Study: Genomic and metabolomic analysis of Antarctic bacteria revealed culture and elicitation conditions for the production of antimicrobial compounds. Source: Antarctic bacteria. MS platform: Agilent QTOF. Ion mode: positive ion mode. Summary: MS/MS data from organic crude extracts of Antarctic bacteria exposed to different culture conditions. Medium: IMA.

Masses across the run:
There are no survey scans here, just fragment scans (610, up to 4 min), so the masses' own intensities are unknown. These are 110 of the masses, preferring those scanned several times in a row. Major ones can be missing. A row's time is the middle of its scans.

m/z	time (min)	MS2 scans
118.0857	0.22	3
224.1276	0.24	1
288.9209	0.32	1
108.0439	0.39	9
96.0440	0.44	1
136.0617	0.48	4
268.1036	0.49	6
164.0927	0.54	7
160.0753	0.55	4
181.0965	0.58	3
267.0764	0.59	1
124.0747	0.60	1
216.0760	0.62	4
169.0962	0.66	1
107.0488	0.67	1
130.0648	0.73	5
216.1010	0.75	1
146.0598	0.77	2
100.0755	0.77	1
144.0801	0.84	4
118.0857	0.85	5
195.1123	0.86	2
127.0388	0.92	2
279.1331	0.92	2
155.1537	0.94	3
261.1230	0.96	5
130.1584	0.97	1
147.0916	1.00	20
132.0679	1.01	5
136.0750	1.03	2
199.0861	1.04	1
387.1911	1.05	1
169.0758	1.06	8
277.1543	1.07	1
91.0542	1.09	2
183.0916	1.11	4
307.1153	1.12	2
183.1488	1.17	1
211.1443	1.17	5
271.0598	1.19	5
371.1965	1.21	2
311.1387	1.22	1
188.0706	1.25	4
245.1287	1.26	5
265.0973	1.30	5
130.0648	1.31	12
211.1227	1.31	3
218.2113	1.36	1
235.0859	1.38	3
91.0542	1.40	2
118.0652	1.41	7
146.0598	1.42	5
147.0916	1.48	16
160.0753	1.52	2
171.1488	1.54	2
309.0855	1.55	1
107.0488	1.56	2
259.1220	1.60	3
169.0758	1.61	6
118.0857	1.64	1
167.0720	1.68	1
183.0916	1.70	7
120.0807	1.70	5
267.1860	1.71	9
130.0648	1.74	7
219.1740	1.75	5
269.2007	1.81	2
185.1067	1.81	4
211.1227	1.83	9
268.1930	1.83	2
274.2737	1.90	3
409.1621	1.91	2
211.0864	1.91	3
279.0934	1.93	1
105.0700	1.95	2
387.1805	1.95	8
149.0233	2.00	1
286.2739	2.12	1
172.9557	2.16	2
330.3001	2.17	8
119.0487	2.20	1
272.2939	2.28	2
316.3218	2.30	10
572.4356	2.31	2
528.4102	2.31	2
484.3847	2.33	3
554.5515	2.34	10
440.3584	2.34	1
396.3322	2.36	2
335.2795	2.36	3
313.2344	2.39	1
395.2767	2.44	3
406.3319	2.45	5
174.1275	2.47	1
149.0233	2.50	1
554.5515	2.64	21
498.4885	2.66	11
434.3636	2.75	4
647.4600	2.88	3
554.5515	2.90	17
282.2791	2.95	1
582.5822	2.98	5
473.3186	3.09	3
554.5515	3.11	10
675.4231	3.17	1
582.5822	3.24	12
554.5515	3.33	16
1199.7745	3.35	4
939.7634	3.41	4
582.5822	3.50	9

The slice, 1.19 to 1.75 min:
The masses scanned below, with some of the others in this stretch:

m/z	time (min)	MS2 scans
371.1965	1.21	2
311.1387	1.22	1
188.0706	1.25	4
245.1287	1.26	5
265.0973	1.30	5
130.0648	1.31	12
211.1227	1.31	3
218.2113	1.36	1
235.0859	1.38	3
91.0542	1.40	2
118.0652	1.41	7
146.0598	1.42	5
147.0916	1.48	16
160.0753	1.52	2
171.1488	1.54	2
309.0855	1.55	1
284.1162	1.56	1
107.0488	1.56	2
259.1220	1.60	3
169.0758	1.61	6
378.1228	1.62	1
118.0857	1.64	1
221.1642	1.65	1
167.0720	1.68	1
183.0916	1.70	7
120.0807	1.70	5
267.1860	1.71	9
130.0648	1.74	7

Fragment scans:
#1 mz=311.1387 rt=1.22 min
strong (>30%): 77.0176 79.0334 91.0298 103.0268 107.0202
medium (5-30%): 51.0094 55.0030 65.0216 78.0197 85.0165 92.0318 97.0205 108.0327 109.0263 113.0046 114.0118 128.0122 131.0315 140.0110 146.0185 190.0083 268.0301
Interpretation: The ion is C18H19N2O3+. This scan alone may not settle the call. Some main peaks are unassigned, so the spectrum may be mixed.

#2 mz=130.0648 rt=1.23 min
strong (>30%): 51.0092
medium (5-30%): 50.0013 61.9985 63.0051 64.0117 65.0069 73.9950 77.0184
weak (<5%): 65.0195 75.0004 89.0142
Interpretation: [M+H]+ of C9H7N, probably Quinoline, c1ccc2ncccc2c1. Estimated probability 0.74.
Peak formulas, by exact mass: 50.0013 C3N+
Ranked candidates for C9H7N [M+H]+: Quinoline, c1ccc2ncccc2c1 0.74 | Isoquinoline, c1ccc2cnccc2c1 0.06 | something else 0.20

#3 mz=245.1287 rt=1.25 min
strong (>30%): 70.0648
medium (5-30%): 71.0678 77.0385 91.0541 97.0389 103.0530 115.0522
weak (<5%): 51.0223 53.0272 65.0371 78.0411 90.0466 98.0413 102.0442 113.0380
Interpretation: [M+H]+ of C14H16N2O2; a weak lead is cyclo(L-Phe-D-Pro), O=C1NC(Cc2ccccc2)C(=O)N2CCCC12 or something close to it. Estimated probability 0.70.
Peak formulas, by exact mass: 70.0648 C4H8N+ | 77.0385 C6H5+ | 91.0541 C7H7+ | 97.0389 C4H5N2O+ | 103.0530 C8H7+

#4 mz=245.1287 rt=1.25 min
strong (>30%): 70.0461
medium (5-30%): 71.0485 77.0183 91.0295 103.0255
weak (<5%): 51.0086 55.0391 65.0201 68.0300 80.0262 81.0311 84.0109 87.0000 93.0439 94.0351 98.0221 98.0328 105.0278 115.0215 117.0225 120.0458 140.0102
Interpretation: Best ion formula, uncertain: C14H17N2O2+. This scan alone may not settle the call. Some main peaks are unassigned, so the spectrum may be mixed.

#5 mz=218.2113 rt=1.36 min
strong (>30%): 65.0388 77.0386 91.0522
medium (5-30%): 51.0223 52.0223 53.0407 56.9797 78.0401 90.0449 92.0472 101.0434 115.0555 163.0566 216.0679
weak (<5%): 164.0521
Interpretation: Best ion formula, uncertain: C12H28NO2+. This scan alone may not settle the call. Some main peaks are unassigned, so the spectrum may be mixed.

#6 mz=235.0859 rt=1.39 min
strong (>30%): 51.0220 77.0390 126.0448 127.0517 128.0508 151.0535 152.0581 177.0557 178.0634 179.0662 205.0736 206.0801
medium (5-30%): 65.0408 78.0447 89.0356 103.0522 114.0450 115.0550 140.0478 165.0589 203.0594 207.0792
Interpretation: Ion C15H11N2O+, likely [M+H]+ of C15H10N2O; structure open. Estimated probability 0.78.
Peak formulas, by exact mass: 51.0220 C4H3+ | 77.0390 C6H5+ | 115.0550 C9H7+ | 140.0478 C10H6N+ | 151.0535 C12H7+ | 178.0634 C13H8N+ | 205.0736 C14H9N2+

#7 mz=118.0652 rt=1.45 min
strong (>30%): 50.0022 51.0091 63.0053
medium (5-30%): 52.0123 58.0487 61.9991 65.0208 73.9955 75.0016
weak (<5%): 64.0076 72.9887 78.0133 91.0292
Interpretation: The ion is C8H8N+. This scan alone may not settle the call. Estimated probability 0.98.
Peak formulas, by exact mass: 50.0022 C3N+

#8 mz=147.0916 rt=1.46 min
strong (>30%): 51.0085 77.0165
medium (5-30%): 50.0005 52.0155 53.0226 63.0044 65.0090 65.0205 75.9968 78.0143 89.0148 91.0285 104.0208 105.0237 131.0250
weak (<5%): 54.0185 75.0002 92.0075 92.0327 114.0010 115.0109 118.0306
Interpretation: Best ion formula, uncertain: C9H11N2+. Another ion of the same compound would help confirm this. Some main peaks are unassigned, so the spectrum may be mixed.

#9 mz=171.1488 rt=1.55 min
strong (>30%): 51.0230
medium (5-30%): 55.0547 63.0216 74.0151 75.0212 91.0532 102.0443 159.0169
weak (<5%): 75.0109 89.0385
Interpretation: Ion C9H19N2O+, likely [M+H]+ of C9H18N2O; structure open. Estimated probability 0.75.
Peak formulas, by exact mass: 51.0230 C4H3+ | 55.0547 C4H7+ | 63.0216 C5H3+ | 91.0532 C7H7+

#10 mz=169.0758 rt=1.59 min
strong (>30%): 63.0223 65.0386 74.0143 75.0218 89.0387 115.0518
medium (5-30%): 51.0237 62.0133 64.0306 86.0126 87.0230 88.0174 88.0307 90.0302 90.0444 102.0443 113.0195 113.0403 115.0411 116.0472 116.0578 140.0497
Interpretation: [M+H]+ of C11H8N2; best candidate, uncertain: Norharman, c1ccc2c(c1)[nH]c1cnccc12. Estimated probability 0.51.
Peak formulas, by exact mass: 51.0237 C4H3+ | 63.0223 C5H3+ | 65.0386 C5H5+ | 89.0387 C7H5+ | 140.0497 C10H6N+
Ranked candidates for C11H8N2 [M+H]+: Norharman, c1ccc2c(c1)[nH]c1cnccc12 0.51 | C1=Cc2c[nH]c3cccc(c23)C=N1 0.04 | something else 0.45

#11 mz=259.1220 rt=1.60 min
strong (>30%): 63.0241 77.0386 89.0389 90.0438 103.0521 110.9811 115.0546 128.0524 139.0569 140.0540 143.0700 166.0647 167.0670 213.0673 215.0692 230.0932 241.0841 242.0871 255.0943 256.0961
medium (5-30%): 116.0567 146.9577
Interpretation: The ion is C18H15N2+. This scan alone may not settle the call. Some main peaks are unassigned, so the spectrum may be mixed.

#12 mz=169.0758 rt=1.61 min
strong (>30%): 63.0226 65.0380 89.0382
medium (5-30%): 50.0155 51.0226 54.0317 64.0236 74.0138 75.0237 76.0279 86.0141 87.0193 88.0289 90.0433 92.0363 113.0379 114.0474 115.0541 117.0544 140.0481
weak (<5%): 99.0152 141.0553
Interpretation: [M+H]+ of C11H8N2; best candidate, uncertain: Norharman, c1ccc2c(c1)[nH]c1cnccc12. Estimated probability 0.53.
Peak formulas, by exact mass: 51.0226 C4H3+ | 63.0226 C5H3+ | 65.0380 C5H5+ | 89.0382 C7H5+ | 113.0379 C9H5+ | 115.0541 C9H7+ | 140.0481 C10H6N+
Ranked candidates for C11H8N2 [M+H]+: Norharman, c1ccc2c(c1)[nH]c1cnccc12 0.53 | C1=Cc2c[nH]c3cccc(c23)C=N1 0.04 | something else 0.43

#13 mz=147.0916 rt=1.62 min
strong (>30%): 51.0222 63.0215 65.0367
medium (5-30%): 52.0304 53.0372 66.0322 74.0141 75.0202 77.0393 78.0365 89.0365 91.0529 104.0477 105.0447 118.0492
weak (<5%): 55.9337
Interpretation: [M+H]+ of C9H10N2; best candidate, uncertain: Dimethylbenzimidazole, Cc1cc2nc[nH]c2cc1C. Estimated probability 0.50.
Peak formulas, by exact mass: 51.0222 C4H3+ | 53.0372 C4H5+ | 63.0215 C5H3+ | 65.0367 C5H5+ | 66.0322 C4H4N+ | 77.0393 C6H5+ | 91.0529 C7H7+ | 104.0477 C7H6N+ | 105.0447 C6H5N2+
Ranked candidates for C9H10N2 [M+H]+: Dimethylbenzimidazole, Cc1cc2nc[nH]c2cc1C 0.50 | 1,3-Dimethylpyrrolo[1,2-a]pyrazine, Cc1cn2cccc2c(C)n1 0.06 | 3,4-Dimethylpyrrolo[1,2-a]pyrazine, Cc1ncc2cccn2c1C 0.05 | something else 0.39

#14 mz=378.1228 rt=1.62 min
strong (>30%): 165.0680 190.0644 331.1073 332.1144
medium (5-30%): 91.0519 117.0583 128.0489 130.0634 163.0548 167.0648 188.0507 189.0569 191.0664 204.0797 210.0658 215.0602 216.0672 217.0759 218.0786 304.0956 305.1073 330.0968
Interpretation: Best ion formula, uncertain: C24H16N3O2+. Estimated probability 0.58.
Peak formulas, by exact mass: 128.0489 C9H6N+ | 130.0634 C9H8N+ | 163.0548 C13H7+ | 165.0680 C13H9+ | 190.0644 C14H8N+ | 204.0797 C15H10N+ | 210.0658 C12H8N3O+ | 217.0759 C15H9N2+ | 305.1073 C22H13N2+ | 332.1144 C23H14N3+
Ranked candidates for C24H15N3O2 [M+H]+: O=C(O)c1ccc2c3ccccc3c3[nH]c(-c4c[nH]c5ccccc45)nc3c2c1 0.29 | something else 0.71

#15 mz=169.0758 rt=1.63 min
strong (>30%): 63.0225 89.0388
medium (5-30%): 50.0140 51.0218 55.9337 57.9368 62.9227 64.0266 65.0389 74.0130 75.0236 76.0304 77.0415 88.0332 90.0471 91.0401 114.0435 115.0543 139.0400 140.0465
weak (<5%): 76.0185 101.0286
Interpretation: [M+H]+ of C11H8N2; best candidate, uncertain: Norharman, c1ccc2c(c1)[nH]c1cnccc12. Estimated probability 0.51.
Peak formulas, by exact mass: 51.0218 C4H3+ | 63.0225 C5H3+ | 65.0389 C5H5+ | 89.0388 C7H5+ | 115.0543 C9H7+
Ranked candidates for C11H8N2 [M+H]+: Norharman, c1ccc2c(c1)[nH]c1cnccc12 0.51 | C1=Cc2c[nH]c3cccc(c23)C=N1 0.04 | something else 0.45

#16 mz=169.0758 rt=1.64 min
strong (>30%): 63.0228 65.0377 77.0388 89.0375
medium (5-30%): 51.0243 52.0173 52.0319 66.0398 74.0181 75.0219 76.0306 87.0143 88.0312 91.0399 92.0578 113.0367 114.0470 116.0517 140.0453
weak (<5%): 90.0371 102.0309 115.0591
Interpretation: [M+H]+ of C11H8N2; best candidate, uncertain: Norharman, c1ccc2c(c1)[nH]c1cnccc12. Estimated probability 0.51.
Peak formulas, by exact mass: 51.0243 C4H3+ | 52.0173 C3H2N+ | 63.0228 C5H3+ | 65.0377 C5H5+ | 77.0388 C6H5+ | 89.0375 C7H5+ | 113.0367 C9H5+
Ranked candidates for C11H8N2 [M+H]+: Norharman, c1ccc2c(c1)[nH]c1cnccc12 0.51 | C1=Cc2c[nH]c3cccc(c23)C=N1 0.04 | something else 0.45

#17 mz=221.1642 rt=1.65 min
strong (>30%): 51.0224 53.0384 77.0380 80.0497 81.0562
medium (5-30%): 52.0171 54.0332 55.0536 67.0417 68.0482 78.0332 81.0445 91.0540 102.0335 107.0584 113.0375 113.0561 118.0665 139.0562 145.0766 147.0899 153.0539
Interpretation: Best ion formula, uncertain: C13H21N2O+. Estimated probability 0.58.
Peak formulas, by exact mass: 51.0224 C4H3+ | 52.0171 C3H2N+ | 53.0384 C4H5+ | 54.0332 C3H4N+ | 55.0536 C4H7+ | 68.0482 C4H6N+ | 77.0380 C6H5+ | 78.0332 C5H4N+ | 80.0497 C5H6N+ | 81.0445 C4H5N2+ | 91.0540 C7H7+ | 102.0335 C7H4N+ | 107.0584 C6H7N2+ | 113.0375 C9H5+ | 147.0899 C9H11N2+

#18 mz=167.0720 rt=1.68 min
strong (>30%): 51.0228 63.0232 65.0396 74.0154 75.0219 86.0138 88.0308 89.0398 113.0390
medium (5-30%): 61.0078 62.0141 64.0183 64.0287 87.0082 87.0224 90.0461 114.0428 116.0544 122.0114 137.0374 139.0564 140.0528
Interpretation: Small ions: 113.0390 C9H5+, 87.0082 C3H3O3+, 65.0396 C5H5+, 63.0232 C5H3+. Ranked ion formulas (unconfirmed): C7H8FN4+, score 0.13. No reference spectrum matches.

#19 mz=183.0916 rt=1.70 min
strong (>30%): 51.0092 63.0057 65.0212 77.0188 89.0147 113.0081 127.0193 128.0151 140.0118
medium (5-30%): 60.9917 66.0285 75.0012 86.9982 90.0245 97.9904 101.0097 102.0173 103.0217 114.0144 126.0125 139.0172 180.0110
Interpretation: The ion is C12H11N2+. This scan alone may not settle the call. Some main peaks are unassigned, so the spectrum may be mixed.

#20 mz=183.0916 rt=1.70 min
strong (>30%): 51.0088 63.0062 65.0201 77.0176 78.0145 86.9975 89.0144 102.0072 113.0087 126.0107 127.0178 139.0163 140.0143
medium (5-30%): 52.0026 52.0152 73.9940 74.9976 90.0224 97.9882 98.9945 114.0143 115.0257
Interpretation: The ion is C12H11N2+. This scan alone may not settle the call. Some main peaks are unassigned, so the spectrum may be mixed.

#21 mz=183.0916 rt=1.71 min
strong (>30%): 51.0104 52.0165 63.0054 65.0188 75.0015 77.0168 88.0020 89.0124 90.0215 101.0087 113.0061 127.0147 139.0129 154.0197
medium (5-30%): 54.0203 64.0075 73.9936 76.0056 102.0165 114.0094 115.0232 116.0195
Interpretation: The ion is C12H11N2+. This scan alone may not settle the call. Some main peaks are unassigned, so the spectrum may be mixed.

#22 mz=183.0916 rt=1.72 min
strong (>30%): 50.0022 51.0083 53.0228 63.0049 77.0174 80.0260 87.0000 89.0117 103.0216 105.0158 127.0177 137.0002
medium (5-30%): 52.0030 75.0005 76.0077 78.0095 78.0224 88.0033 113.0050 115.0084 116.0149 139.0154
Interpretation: The ion is C12H11N2+. This scan alone may not settle the call. Some main peaks are unassigned, so the spectrum may be mixed.

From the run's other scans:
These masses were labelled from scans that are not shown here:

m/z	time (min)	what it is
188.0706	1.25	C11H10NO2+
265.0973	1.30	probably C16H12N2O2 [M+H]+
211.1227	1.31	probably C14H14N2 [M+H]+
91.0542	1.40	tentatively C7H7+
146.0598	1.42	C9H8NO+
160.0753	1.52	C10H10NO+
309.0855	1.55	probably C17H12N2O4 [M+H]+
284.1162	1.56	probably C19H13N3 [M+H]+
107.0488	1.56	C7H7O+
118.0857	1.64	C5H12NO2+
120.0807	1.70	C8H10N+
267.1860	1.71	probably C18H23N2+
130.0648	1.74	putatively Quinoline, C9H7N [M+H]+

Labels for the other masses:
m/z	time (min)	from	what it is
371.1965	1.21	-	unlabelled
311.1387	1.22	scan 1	probably C18H19N2O3+ (the spectrum may be mixed)
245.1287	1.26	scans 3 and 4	tentatively cyclo(L-Phe-D-Pro) or an isomer, C14H16N2O2 [M+H]+
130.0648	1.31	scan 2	likely Quinoline, C9H7N [M+H]+
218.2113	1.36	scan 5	tentatively C12H28NO2+ (the spectrum may be mixed)
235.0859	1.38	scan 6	probably C15H10N2O [M+H]+
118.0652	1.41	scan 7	probably C8H8N+
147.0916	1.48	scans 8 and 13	tentatively Dimethylbenzimidazole, C9H10N2 [M+H]+
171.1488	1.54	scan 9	probably C9H18N2O [M+H]+
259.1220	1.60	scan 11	probably C18H15N2+ (the spectrum may be mixed)
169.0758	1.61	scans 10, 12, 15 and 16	tentatively Norharman, C11H8N2 [M+H]+
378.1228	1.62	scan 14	tentatively C24H16N3O2+
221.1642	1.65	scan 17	tentatively C13H21N2O+
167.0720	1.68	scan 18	unlabelled
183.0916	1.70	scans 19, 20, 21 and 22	probably C12H11N2+ (the spectrum may be mixed)